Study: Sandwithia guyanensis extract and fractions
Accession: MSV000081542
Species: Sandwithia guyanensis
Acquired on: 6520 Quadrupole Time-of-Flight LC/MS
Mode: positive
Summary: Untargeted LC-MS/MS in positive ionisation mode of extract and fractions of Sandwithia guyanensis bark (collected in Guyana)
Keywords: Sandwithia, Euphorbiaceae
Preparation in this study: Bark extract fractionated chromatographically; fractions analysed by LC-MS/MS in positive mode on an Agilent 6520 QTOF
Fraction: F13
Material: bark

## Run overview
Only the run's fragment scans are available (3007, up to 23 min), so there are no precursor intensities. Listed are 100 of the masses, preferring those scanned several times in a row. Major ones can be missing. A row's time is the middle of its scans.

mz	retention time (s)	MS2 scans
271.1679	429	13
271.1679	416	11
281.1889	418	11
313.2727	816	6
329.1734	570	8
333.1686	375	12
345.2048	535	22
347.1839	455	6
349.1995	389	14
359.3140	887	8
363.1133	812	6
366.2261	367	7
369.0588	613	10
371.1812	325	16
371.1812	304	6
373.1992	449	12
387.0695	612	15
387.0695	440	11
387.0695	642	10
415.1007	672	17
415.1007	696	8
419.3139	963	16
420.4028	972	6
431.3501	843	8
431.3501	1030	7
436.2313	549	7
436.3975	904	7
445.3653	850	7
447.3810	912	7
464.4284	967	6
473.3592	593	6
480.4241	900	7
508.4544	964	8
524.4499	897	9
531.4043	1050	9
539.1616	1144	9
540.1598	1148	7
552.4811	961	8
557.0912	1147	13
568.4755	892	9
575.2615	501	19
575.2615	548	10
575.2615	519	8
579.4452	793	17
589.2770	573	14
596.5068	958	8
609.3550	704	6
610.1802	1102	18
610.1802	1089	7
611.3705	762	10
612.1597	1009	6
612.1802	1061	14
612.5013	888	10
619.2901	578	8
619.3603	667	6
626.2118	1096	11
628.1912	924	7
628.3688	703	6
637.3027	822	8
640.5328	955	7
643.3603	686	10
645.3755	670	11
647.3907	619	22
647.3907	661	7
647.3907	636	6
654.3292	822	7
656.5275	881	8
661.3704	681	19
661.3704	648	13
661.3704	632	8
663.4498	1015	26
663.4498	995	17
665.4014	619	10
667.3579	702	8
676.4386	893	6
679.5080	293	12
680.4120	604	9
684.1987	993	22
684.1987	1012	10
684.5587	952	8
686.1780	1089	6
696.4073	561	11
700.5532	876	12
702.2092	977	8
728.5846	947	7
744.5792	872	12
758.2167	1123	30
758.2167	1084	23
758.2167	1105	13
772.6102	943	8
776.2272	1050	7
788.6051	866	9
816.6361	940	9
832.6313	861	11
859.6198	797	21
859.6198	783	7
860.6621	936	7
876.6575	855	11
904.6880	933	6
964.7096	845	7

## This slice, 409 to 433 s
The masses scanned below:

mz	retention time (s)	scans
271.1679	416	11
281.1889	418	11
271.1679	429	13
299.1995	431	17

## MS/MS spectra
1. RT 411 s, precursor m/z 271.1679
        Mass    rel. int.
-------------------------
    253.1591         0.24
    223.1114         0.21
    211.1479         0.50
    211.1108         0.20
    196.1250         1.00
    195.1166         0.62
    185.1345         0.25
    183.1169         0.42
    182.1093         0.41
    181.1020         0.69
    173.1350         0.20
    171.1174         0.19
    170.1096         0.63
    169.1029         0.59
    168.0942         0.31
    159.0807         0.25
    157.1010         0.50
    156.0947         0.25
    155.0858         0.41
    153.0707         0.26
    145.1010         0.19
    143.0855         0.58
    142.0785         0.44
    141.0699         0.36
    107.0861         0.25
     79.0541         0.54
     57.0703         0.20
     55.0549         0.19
Composition C18H23O2+; not identified further. Estimated probability 1.00.
Annotated peaks: 55.0549 = C4H7+ | 57.0703 = C4H9+ | 79.0541 = C6H7+ | 107.0861 = C8H11+ | 141.0699 = C11H9+ | 142.0785 = C11H10+• | 143.0855 = C11H11+ | 145.1010 = C11H13+ | 153.0707 = C12H9+ | 155.0858 = C12H11+ | 157.1010 = C12H13+ | 159.0807 = C11H11O+ | 168.0942 = C13H12+• | 170.1096 = C13H14+• | 171.1174 = C13H15+ | 181.1020 = C14H13+ loss of C4H10O2 | 182.1093 = C14H14+• | 183.1169 = C14H15+ loss of C4H8O2 | 195.1166 = C15H15+ loss of C3H8O2 | 196.1250 = C15H16+• | 211.1479 = C16H19+ loss of C2H4O2 | 223.1114 = C16H15O+ | 253.1591 = C18H21O+ loss of H2O

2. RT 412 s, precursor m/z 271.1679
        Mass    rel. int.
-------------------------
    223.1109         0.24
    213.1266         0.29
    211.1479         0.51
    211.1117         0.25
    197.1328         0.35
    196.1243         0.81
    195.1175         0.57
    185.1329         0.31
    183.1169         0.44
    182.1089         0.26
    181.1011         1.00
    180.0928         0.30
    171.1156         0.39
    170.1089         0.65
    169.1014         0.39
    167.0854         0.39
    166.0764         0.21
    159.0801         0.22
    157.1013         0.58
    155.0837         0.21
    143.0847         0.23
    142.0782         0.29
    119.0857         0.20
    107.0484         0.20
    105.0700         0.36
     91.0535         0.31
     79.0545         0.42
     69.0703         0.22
Composition C18H23O2+; not identified further. Estimated probability 1.00.
Annotated peaks: 69.0703 = C5H9+ | 79.0545 = C6H7+ | 91.0535 = C7H7+ | 105.0700 = C8H9+ | 107.0484 = C7H7O+ | 119.0857 = C9H11+ | 142.0782 = C11H10+• | 143.0847 = C11H11+ | 157.1013 = C12H13+ | 159.0801 = C11H11O+ | 167.0854 = C13H11+ | 169.1014 = C13H13+ | 170.1089 = C13H14+• | 180.0928 = C14H12+• | 181.1011 = C14H13+ loss of C4H10O2 | 182.1089 = C14H14+• | 183.1169 = C14H15+ loss of C4H8O2 | 185.1329 = C14H17+ loss of C4H6O2 | 195.1175 = C15H15+ loss of C3H8O2 | 196.1243 = C15H16+• | 197.1328 = C15H17+ loss of C3H6O2 | 211.1117 = C15H15O+ loss of C3H8O | 211.1479 = C16H19+ loss of C2H4O2 | 213.1266 = C15H17O+ loss of C3H6O | 223.1109 = C16H15O+

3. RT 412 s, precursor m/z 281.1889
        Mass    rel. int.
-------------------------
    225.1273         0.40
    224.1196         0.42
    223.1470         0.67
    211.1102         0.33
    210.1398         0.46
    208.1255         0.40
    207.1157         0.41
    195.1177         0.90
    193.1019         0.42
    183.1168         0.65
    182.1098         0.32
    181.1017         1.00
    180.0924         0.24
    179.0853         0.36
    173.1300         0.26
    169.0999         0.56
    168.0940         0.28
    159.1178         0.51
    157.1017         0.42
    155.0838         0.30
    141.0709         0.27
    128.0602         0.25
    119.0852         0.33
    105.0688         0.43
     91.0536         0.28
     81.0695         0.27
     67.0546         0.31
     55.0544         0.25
Best ion formula, uncertain: C20H25O+. Estimated probability 0.72.
Annotated peaks: 55.0544 = C4H7+ | 67.0546 = C5H7+ | 81.0695 = C6H9+ | 91.0536 = C7H7+ | 119.0852 = C9H11+ | 141.0709 = C11H9+ | 157.1017 = C12H13+ | 159.1178 = C12H15+ | 168.0940 = C13H12+• | 179.0853 = C14H11+ | 181.1017 = C14H13+ | 182.1098 = C14H14+• | 183.1168 = C14H15+ loss of C6H10O | 193.1019 = C15H13+ loss of C5H12O | 195.1177 = C15H15+ loss of C5H10O | 208.1255 = C16H16+• | 210.1398 = C16H18+• | 224.1196 = C16H16O+• | 225.1273 = C16H17O+ loss of C4H8

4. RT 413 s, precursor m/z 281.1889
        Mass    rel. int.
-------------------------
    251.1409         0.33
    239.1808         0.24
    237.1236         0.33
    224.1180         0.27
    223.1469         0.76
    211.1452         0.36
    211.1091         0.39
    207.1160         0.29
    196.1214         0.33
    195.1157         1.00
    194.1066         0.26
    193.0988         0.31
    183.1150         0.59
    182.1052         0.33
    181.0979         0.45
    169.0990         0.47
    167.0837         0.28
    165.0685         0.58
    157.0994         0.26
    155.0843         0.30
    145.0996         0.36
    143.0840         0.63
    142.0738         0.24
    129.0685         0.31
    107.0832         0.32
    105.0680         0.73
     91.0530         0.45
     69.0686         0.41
Best ion formula, uncertain: C20H25O+. This scan alone may not settle the call. Much of the strong signal is not assigned to this ion.

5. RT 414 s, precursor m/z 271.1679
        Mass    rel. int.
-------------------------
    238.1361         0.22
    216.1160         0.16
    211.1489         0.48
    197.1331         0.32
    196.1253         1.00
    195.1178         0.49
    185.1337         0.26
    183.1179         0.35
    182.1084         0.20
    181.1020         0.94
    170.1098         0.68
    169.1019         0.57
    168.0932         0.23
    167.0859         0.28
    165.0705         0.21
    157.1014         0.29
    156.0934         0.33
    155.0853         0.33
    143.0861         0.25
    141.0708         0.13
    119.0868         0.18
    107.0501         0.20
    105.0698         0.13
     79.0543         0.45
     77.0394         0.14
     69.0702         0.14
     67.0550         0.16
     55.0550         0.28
Composition C18H23O2+; not identified further. Estimated probability 1.00.
Annotated peaks: 55.0550 = C4H7+ | 67.0550 = C5H7+ | 69.0702 = C5H9+ | 77.0394 = C6H5+ | 79.0543 = C6H7+ | 105.0698 = C8H9+ | 107.0501 = C7H7O+ | 141.0708 = C11H9+ | 143.0861 = C11H11+ | 155.0853 = C12H11+ | 156.0934 = C12H12+• | 157.1014 = C12H13+ | 167.0859 = C13H11+ | 168.0932 = C13H12+• | 169.1019 = C13H13+ | 170.1098 = C13H14+• | 181.1020 = C14H13+ loss of C4H10O2 | 182.1084 = C14H14+• | 183.1179 = C14H15+ loss of C4H8O2 | 195.1178 = C15H15+ loss of C3H8O2 | 196.1253 = C15H16+• | 197.1331 = C15H17+ loss of C3H6O2 | 211.1489 = C16H19+ loss of C2H4O2 | 238.1361 = C17H18O+•

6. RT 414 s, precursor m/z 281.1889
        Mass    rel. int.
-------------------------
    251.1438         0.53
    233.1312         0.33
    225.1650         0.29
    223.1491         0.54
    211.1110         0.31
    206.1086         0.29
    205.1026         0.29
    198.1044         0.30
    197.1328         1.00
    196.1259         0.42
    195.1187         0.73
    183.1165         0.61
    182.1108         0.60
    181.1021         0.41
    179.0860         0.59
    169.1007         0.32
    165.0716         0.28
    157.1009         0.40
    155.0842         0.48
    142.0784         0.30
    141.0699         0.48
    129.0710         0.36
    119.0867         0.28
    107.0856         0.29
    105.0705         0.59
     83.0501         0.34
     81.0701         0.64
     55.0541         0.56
Best ion formula, uncertain: C20H25O+. Estimated probability 0.67.
Annotated peaks: 55.0541 = C4H7+ | 81.0701 = C6H9+ | 83.0501 = C5H7O+ | 105.0705 = C8H9+ | 107.0856 = C8H11+ | 141.0699 = C11H9+ | 142.0784 = C11H10+• | 157.1009 = C12H13+ | 169.1007 = C13H13+ | 179.0860 = C14H11+ | 181.1021 = C14H13+ | 183.1165 = C14H15+ loss of C6H10O | 197.1328 = C15H17+ loss of C5H8O | 198.1044 = C14H14O+• | 206.1086 = C16H14+• | 211.1110 = C15H15O+ loss of C5H10 | 223.1491 = C17H19+ loss of C3H6O | 251.1438 = C18H19O+ loss of C2H6

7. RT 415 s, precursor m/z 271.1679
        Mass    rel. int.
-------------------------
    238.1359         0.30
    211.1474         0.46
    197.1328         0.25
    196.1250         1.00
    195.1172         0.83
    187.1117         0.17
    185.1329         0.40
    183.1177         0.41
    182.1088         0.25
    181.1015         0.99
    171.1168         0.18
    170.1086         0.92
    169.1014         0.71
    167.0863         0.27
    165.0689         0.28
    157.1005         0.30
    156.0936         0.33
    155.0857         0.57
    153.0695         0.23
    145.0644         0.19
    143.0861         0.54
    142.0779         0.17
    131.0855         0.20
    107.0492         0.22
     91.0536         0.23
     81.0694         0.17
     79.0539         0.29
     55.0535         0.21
Composition C18H23O2+; not identified further. Estimated probability 1.00.
Annotated peaks: 55.0535 = C4H7+ | 79.0539 = C6H7+ | 81.0694 = C6H9+ | 91.0536 = C7H7+ | 107.0492 = C7H7O+ | 131.0855 = C10H11+ | 142.0779 = C11H10+• | 143.0861 = C11H11+ | 145.0644 = C10H9O+ | 153.0695 = C12H9+ | 155.0857 = C12H11+ | 156.0936 = C12H12+• | 157.1005 = C12H13+ | 167.0863 = C13H11+ | 169.1014 = C13H13+ | 170.1086 = C13H14+• | 171.1168 = C13H15+ | 181.1015 = C14H13+ loss of C4H10O2 | 182.1088 = C14H14+• | 183.1177 = C14H15+ loss of C4H8O2 | 185.1329 = C14H17+ loss of C4H6O2 | 187.1117 = C13H15O+ loss of C5H8O | 195.1172 = C15H15+ loss of C3H8O2 | 196.1250 = C15H16+• | 197.1328 = C15H17+ loss of C3H6O2 | 211.1474 = C16H19+ loss of C2H4O2 | 238.1359 = C17H18O+•

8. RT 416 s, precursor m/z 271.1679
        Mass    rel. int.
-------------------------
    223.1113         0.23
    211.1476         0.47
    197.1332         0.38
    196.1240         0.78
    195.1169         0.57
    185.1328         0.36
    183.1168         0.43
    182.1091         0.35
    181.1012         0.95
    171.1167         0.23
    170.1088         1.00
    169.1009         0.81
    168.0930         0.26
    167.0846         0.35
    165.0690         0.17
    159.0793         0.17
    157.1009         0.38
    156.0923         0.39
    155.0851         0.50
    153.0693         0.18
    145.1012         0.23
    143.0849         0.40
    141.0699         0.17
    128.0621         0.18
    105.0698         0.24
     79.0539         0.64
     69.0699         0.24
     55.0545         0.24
Composition C18H23O2+; not identified further. Estimated probability 1.00.
Annotated peaks: 55.0545 = C4H7+ | 69.0699 = C5H9+ | 79.0539 = C6H7+ | 105.0698 = C8H9+ | 128.0621 = C10H8+• | 141.0699 = C11H9+ | 143.0849 = C11H11+ | 145.1012 = C11H13+ | 153.0693 = C12H9+ | 155.0851 = C12H11+ | 157.1009 = C12H13+ | 167.0846 = C13H11+ | 168.0930 = C13H12+• | 169.1009 = C13H13+ | 170.1088 = C13H14+• | 171.1167 = C13H15+ | 181.1012 = C14H13+ loss of C4H10O2 | 182.1091 = C14H14+• | 183.1168 = C14H15+ loss of C4H8O2 | 185.1328 = C14H17+ loss of C4H6O2 | 195.1169 = C15H15+ loss of C3H8O2 | 196.1240 = C15H16+• | 197.1332 = C15H17+ loss of C3H6O2 | 211.1476 = C16H19+ loss of C2H4O2 | 223.1113 = C16H15O+

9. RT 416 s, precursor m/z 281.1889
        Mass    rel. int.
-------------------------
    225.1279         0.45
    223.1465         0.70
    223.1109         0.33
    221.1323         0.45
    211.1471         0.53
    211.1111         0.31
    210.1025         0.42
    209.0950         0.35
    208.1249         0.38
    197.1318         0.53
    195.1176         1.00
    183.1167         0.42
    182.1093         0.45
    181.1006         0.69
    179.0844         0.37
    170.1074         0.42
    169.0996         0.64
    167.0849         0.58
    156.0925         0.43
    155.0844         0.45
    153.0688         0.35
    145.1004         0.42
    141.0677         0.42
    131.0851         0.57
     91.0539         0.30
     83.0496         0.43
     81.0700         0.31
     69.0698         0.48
Best ion formula, uncertain: C20H25O+. Estimated probability 0.72.
Annotated peaks: 69.0698 = C5H9+ | 81.0700 = C6H9+ | 83.0496 = C5H7O+ | 91.0539 = C7H7+ | 131.0851 = C10H11+ | 145.1004 = C11H13+ | 156.0925 = C12H12+• | 167.0849 = C13H11+ | 181.1006 = C14H13+ | 182.1093 = C14H14+• | 183.1167 = C14H15+ loss of C6H10O | 195.1176 = C15H15+ loss of C5H10O | 197.1318 = C15H17+ loss of C5H8O | 208.1249 = C16H16+• | 211.1111 = C15H15O+ loss of C5H10 | 221.1323 = C17H17+ loss of C3H8O | 223.1109 = C16H15O+ loss of C4H10 | 225.1279 = C16H17O+ loss of C4H8

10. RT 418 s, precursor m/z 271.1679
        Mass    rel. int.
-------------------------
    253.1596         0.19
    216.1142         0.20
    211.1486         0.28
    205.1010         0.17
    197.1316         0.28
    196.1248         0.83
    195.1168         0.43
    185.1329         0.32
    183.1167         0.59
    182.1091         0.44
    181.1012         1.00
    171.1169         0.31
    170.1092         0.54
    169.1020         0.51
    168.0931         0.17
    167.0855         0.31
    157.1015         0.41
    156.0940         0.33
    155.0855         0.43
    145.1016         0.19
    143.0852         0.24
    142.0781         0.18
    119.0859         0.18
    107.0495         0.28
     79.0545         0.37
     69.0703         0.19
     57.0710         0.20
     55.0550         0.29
Composition C18H23O2+; not identified further. Estimated probability 1.00.
Annotated peaks: 55.0550 = C4H7+ | 69.0703 = C5H9+ | 79.0545 = C6H7+ | 107.0495 = C7H7O+ | 119.0859 = C9H11+ | 142.0781 = C11H10+• | 143.0852 = C11H11+ | 145.1016 = C11H13+ | 155.0855 = C12H11+ | 156.0940 = C12H12+• | 157.1015 = C12H13+ | 167.0855 = C13H11+ | 168.0931 = C13H12+• | 169.1020 = C13H13+ | 170.1092 = C13H14+• | 171.1169 = C13H15+ | 181.1012 = C14H13+ loss of C4H10O2 | 182.1091 = C14H14+• | 183.1167 = C14H15+ loss of C4H8O2 | 185.1329 = C14H17+ loss of C4H6O2 | 195.1168 = C15H15+ loss of C3H8O2 | 196.1248 = C15H16+• | 197.1316 = C15H17+ loss of C3H6O2 | 205.1010 = C16H13+ | 211.1486 = C16H19+ loss of C2H4O2 | 216.1142 = C14H16O2+• | 253.1596 = C18H21O+ loss of H2O

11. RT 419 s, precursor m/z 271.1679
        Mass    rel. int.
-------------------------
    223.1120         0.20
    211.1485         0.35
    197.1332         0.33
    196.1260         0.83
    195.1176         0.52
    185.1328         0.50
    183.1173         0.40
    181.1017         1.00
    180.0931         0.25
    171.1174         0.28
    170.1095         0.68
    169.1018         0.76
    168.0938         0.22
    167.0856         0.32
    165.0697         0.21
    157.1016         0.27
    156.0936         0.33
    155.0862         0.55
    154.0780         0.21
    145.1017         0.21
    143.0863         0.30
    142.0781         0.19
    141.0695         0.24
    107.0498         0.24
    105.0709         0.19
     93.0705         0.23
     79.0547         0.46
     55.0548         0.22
Composition C18H23O2+; not identified further. Estimated probability 1.00.
Annotated peaks: 55.0548 = C4H7+ | 79.0547 = C6H7+ | 93.0705 = C7H9+ | 105.0709 = C8H9+ | 107.0498 = C7H7O+ | 141.0695 = C11H9+ | 142.0781 = C11H10+• | 143.0863 = C11H11+ | 145.1017 = C11H13+ | 154.0780 = C12H10+• | 155.0862 = C12H11+ | 156.0936 = C12H12+• | 157.1016 = C12H13+ | 167.0856 = C13H11+ | 168.0938 = C13H12+• | 169.1018 = C13H13+ | 170.1095 = C13H14+• | 171.1174 = C13H15+ | 180.0931 = C14H12+• | 181.1017 = C14H13+ loss of C4H10O2 | 183.1173 = C14H15+ loss of C4H8O2 | 185.1328 = C14H17+ loss of C4H6O2 | 195.1176 = C15H15+ loss of C3H8O2 | 197.1332 = C15H17+ loss of C3H6O2 | 211.1485 = C16H19+ loss of C2H4O2 | 223.1120 = C16H15O+

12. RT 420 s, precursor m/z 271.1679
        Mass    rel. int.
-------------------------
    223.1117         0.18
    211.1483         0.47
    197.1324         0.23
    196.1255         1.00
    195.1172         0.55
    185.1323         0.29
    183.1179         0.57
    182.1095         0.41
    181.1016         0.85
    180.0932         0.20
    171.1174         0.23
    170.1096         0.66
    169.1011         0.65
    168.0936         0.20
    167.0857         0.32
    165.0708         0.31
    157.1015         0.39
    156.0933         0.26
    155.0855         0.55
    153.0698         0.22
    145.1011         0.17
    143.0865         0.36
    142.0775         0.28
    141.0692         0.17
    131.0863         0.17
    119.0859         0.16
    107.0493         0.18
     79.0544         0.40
Composition C18H23O2+; not identified further. Estimated probability 1.00.
Annotated peaks: 79.0544 = C6H7+ | 107.0493 = C7H7O+ | 119.0859 = C9H11+ | 131.0863 = C10H11+ | 141.0692 = C11H9+ | 142.0775 = C11H10+• | 143.0865 = C11H11+ | 145.1011 = C11H13+ | 153.0698 = C12H9+ | 155.0855 = C12H11+ | 156.0933 = C12H12+• | 157.1015 = C12H13+ | 167.0857 = C13H11+ | 168.0936 = C13H12+• | 169.1011 = C13H13+ | 170.1096 = C13H14+• | 171.1174 = C13H15+ | 180.0932 = C14H12+• | 181.1016 = C14H13+ loss of C4H10O2 | 182.1095 = C14H14+• | 183.1179 = C14H15+ loss of C4H8O2 | 185.1323 = C14H17+ loss of C4H6O2 | 195.1172 = C15H15+ loss of C3H8O2 | 196.1255 = C15H16+• | 197.1324 = C15H17+ loss of C3H6O2 | 211.1483 = C16H19+ loss of C2H4O2 | 223.1117 = C16H15O+

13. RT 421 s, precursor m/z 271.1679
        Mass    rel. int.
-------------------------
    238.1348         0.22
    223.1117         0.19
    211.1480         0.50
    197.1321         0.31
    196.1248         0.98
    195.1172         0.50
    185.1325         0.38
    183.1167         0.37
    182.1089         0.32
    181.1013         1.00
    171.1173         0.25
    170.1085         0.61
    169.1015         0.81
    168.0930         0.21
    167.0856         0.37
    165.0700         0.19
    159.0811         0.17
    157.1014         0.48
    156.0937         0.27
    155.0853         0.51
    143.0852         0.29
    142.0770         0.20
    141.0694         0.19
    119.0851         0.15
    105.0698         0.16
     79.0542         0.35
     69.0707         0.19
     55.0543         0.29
Composition C18H23O2+; not identified further. Estimated probability 1.00.
Annotated peaks: 55.0543 = C4H7+ | 69.0707 = C5H9+ | 79.0542 = C6H7+ | 105.0698 = C8H9+ | 119.0851 = C9H11+ | 141.0694 = C11H9+ | 142.0770 = C11H10+• | 143.0852 = C11H11+ | 155.0853 = C12H11+ | 156.0937 = C12H12+• | 157.1014 = C12H13+ | 159.0811 = C11H11O+ | 167.0856 = C13H11+ | 168.0930 = C13H12+• | 169.1015 = C13H13+ | 170.1085 = C13H14+• | 171.1173 = C13H15+ | 181.1013 = C14H13+ loss of C4H10O2 | 182.1089 = C14H14+• | 183.1167 = C14H15+ loss of C4H8O2 | 185.1325 = C14H17+ loss of C4H6O2 | 195.1172 = C15H15+ loss of C3H8O2 | 196.1248 = C15H16+• | 197.1321 = C15H17+ loss of C3H6O2 | 211.1480 = C16H19+ loss of C2H4O2 | 223.1117 = C16H15O+ | 238.1348 = C17H18O+•

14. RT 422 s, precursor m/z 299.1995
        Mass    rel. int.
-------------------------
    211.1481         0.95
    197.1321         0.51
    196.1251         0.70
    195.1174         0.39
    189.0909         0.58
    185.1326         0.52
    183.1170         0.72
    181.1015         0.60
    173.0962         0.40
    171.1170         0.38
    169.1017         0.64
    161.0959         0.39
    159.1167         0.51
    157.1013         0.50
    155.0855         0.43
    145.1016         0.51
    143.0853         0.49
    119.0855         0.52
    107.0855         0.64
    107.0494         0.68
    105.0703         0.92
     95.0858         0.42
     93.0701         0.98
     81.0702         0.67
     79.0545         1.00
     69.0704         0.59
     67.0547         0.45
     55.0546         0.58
Composition C20H27O2+; not identified further. Estimated probability 1.00.
Annotated peaks: 55.0546 = C4H7+ | 67.0547 = C5H7+ | 69.0704 = C5H9+ | 79.0545 = C6H7+ | 81.0702 = C6H9+ | 93.0701 = C7H9+ | 95.0858 = C7H11+ | 105.0703 = C8H9+ | 107.0494 = C7H7O+ | 107.0855 = C8H11+ | 119.0855 = C9H11+ | 143.0853 = C11H11+ | 145.1016 = C11H13+ | 155.0855 = C12H11+ | 157.1013 = C12H13+ | 159.1167 = C12H15+ | 161.0959 = C11H13O+ | 169.1017 = C13H13+ | 171.1170 = C13H15+ | 173.0962 = C12H13O+ | 181.1015 = C14H13+ | 183.1170 = C14H15+ | 185.1326 = C14H17+ | 189.0909 = C12H13O2+ | 195.1174 = C15H15+ | 196.1251 = C15H16+• | 197.1321 = C15H17+ | 211.1481 = C16H19+ loss of C4H8O2

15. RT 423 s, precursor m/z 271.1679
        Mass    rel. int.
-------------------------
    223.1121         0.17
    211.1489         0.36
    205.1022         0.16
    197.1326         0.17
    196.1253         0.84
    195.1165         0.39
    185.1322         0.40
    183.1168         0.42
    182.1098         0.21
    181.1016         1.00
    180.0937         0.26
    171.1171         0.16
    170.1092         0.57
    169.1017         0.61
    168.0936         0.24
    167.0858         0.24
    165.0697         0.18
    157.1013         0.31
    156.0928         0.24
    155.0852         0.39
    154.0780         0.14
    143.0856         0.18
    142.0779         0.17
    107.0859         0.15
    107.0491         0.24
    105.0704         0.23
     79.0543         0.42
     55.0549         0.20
Composition C18H23O2+; not identified further. Estimated probability 1.00.
Annotated peaks: 55.0549 = C4H7+ | 79.0543 = C6H7+ | 105.0704 = C8H9+ | 107.0491 = C7H7O+ | 107.0859 = C8H11+ | 142.0779 = C11H10+• | 143.0856 = C11H11+ | 154.0780 = C12H10+• | 155.0852 = C12H11+ | 156.0928 = C12H12+• | 157.1013 = C12H13+ | 167.0858 = C13H11+ | 168.0936 = C13H12+• | 169.1017 = C13H13+ | 170.1092 = C13H14+• | 171.1171 = C13H15+ | 180.0937 = C14H12+• | 181.1016 = C14H13+ loss of C4H10O2 | 182.1098 = C14H14+• | 183.1168 = C14H15+ loss of C4H8O2 | 185.1322 = C14H17+ loss of C4H6O2 | 195.1165 = C15H15+ loss of C3H8O2 | 196.1253 = C15H16+• | 197.1326 = C15H17+ loss of C3H6O2 | 205.1022 = C16H13+ | 211.1489 = C16H19+ loss of C2H4O2 | 223.1121 = C16H15O+

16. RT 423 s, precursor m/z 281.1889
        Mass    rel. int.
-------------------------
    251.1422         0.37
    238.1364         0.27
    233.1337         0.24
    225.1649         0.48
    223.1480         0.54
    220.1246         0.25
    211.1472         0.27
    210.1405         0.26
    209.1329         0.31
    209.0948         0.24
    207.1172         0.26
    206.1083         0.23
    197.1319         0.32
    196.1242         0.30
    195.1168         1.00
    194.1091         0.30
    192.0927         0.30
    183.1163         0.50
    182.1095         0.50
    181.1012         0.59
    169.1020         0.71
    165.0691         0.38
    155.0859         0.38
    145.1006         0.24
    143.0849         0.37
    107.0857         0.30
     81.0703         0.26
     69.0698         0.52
Best ion formula, uncertain: C20H25O+. Estimated probability 0.84.
Annotated peaks: 69.0698 = C5H9+ | 81.0703 = C6H9+ | 107.0857 = C8H11+ | 143.0849 = C11H11+ | 145.1006 = C11H13+ | 155.0859 = C12H11+ | 165.0691 = C13H9+ | 169.1020 = C13H13+ | 181.1012 = C14H13+ | 182.1095 = C14H14+• | 183.1163 = C14H15+ loss of C6H10O | 192.0927 = C15H12+• | 194.1091 = C15H14+• | 195.1168 = C15H15+ loss of C5H10O | 196.1242 = C15H16+• | 197.1319 = C15H17+ loss of C5H8O | 206.1083 = C16H14+• | 207.1172 = C16H15+ loss of C4H10O | 209.1329 = C16H17+ loss of C4H8O | 210.1405 = C16H18+• | 211.1472 = C16H19+ loss of C4H6O | 220.1246 = C17H16+• | 223.1480 = C17H19+ loss of C3H6O | 225.1649 = C17H21+ loss of C3H4O | 238.1364 = C17H18O+• | 251.1422 = C18H19O+ loss of C2H6

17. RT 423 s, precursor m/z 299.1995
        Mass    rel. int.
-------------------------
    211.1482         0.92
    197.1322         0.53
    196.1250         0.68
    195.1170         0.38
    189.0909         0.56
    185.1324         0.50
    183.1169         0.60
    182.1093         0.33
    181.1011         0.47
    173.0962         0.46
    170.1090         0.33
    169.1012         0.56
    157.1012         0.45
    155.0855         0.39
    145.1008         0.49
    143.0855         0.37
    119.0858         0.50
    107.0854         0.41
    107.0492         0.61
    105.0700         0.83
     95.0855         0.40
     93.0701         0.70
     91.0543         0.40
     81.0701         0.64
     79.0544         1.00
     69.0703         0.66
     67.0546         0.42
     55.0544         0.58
Composition C20H27O2+; not identified further. Estimated probability 1.00.
Annotated peaks: 55.0544 = C4H7+ | 67.0546 = C5H7+ | 69.0703 = C5H9+ | 79.0544 = C6H7+ | 81.0701 = C6H9+ | 91.0543 = C7H7+ | 93.0701 = C7H9+ | 95.0855 = C7H11+ | 105.0700 = C8H9+ | 107.0492 = C7H7O+ | 107.0854 = C8H11+ | 119.0858 = C9H11+ | 143.0855 = C11H11+ | 145.1008 = C11H13+ | 155.0855 = C12H11+ | 157.1012 = C12H13+ | 169.1012 = C13H13+ | 170.1090 = C13H14+• | 173.0962 = C12H13O+ | 181.1011 = C14H13+ | 182.1093 = C14H14+• | 183.1169 = C14H15+ | 185.1324 = C14H17+ | 189.0909 = C12H13O2+ | 195.1170 = C15H15+ | 196.1250 = C15H16+• | 197.1322 = C15H17+ | 211.1482 = C16H19+ loss of C4H8O2

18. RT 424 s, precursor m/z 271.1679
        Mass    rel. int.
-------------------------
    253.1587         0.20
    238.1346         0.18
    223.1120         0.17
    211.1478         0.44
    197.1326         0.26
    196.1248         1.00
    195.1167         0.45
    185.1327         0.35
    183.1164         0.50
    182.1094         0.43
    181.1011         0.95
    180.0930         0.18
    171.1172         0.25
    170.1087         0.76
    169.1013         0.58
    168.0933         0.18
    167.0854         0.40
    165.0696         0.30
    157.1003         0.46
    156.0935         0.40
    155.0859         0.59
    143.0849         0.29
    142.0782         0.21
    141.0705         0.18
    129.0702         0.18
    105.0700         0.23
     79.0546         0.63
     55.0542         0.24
Composition C18H23O2+; not identified further. Estimated probability 1.00.
Annotated peaks: 55.0542 = C4H7+ | 79.0546 = C6H7+ | 105.0700 = C8H9+ | 129.0702 = C10H9+ | 141.0705 = C11H9+ | 142.0782 = C11H10+• | 143.0849 = C11H11+ | 155.0859 = C12H11+ | 156.0935 = C12H12+• | 157.1003 = C12H13+ | 167.0854 = C13H11+ | 168.0933 = C13H12+• | 169.1013 = C13H13+ | 170.1087 = C13H14+• | 171.1172 = C13H15+ | 180.0930 = C14H12+• | 181.1011 = C14H13+ loss of C4H10O2 | 182.1094 = C14H14+• | 183.1164 = C14H15+ loss of C4H8O2 | 185.1327 = C14H17+ loss of C4H6O2 | 195.1167 = C15H15+ loss of C3H8O2 | 196.1248 = C15H16+• | 197.1326 = C15H17+ loss of C3H6O2 | 211.1478 = C16H19+ loss of C2H4O2 | 223.1120 = C16H15O+ | 238.1346 = C17H18O+• | 253.1587 = C18H21O+ loss of H2O

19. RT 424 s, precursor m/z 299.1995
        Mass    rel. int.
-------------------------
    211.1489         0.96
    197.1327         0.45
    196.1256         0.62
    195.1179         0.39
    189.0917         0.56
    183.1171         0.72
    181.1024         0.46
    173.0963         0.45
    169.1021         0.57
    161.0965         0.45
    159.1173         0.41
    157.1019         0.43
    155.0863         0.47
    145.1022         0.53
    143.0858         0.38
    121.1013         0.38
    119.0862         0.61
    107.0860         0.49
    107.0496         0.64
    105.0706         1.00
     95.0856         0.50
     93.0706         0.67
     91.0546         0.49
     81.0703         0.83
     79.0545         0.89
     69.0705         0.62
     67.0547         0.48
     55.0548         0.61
Composition C20H27O2+; not identified further. Estimated probability 1.00.
Annotated peaks: 55.0548 = C4H7+ | 67.0547 = C5H7+ | 69.0705 = C5H9+ | 79.0545 = C6H7+ | 81.0703 = C6H9+ | 91.0546 = C7H7+ | 93.0706 = C7H9+ | 95.0856 = C7H11+ | 105.0706 = C8H9+ | 107.0496 = C7H7O+ | 107.0860 = C8H11+ | 119.0862 = C9H11+ | 121.1013 = C9H13+ | 143.0858 = C11H11+ | 145.1022 = C11H13+ | 155.0863 = C12H11+ | 157.1019 = C12H13+ | 159.1173 = C12H15+ | 161.0965 = C11H13O+ | 169.1021 = C13H13+ | 173.0963 = C12H13O+ | 183.1171 = C14H15+ | 189.0917 = C12H13O2+ | 195.1179 = C15H15+ | 196.1256 = C15H16+• | 197.1327 = C15H17+ | 211.1489 = C16H19+ loss of C4H8O2

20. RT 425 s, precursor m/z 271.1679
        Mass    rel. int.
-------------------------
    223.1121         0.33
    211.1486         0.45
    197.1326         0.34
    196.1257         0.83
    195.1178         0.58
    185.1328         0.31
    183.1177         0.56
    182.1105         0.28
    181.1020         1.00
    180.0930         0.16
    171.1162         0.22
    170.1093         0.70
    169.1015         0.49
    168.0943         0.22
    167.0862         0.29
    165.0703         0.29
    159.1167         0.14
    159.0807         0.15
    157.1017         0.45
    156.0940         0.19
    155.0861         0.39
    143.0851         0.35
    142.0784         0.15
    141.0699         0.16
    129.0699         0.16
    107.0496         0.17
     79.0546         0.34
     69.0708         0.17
Composition C18H23O2+; not identified further. Estimated probability 1.00.
Annotated peaks: 69.0708 = C5H9+ | 79.0546 = C6H7+ | 107.0496 = C7H7O+ | 129.0699 = C10H9+ | 141.0699 = C11H9+ | 142.0784 = C11H10+• | 143.0851 = C11H11+ | 155.0861 = C12H11+ | 156.0940 = C12H12+• | 157.1017 = C12H13+ | 159.0807 = C11H11O+ | 159.1167 = C12H15+ | 167.0862 = C13H11+ | 168.0943 = C13H12+• | 169.1015 = C13H13+ | 170.1093 = C13H14+• | 171.1162 = C13H15+ | 180.0930 = C14H12+• | 181.1020 = C14H13+ loss of C4H10O2 | 183.1177 = C14H15+ loss of C4H8O2 | 185.1328 = C14H17+ loss of C4H6O2 | 195.1178 = C15H15+ loss of C3H8O2 | 196.1257 = C15H16+• | 197.1326 = C15H17+ loss of C3H6O2 | 211.1486 = C16H19+ loss of C2H4O2 | 223.1121 = C16H15O+

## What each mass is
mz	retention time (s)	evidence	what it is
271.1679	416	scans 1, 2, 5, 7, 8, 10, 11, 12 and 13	C18H23O2+
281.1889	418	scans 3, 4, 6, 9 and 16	tentatively C20H25O+
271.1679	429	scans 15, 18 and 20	C18H23O2+
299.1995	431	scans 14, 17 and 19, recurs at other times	C20H27O2+ (perhaps background, or a peak's tail)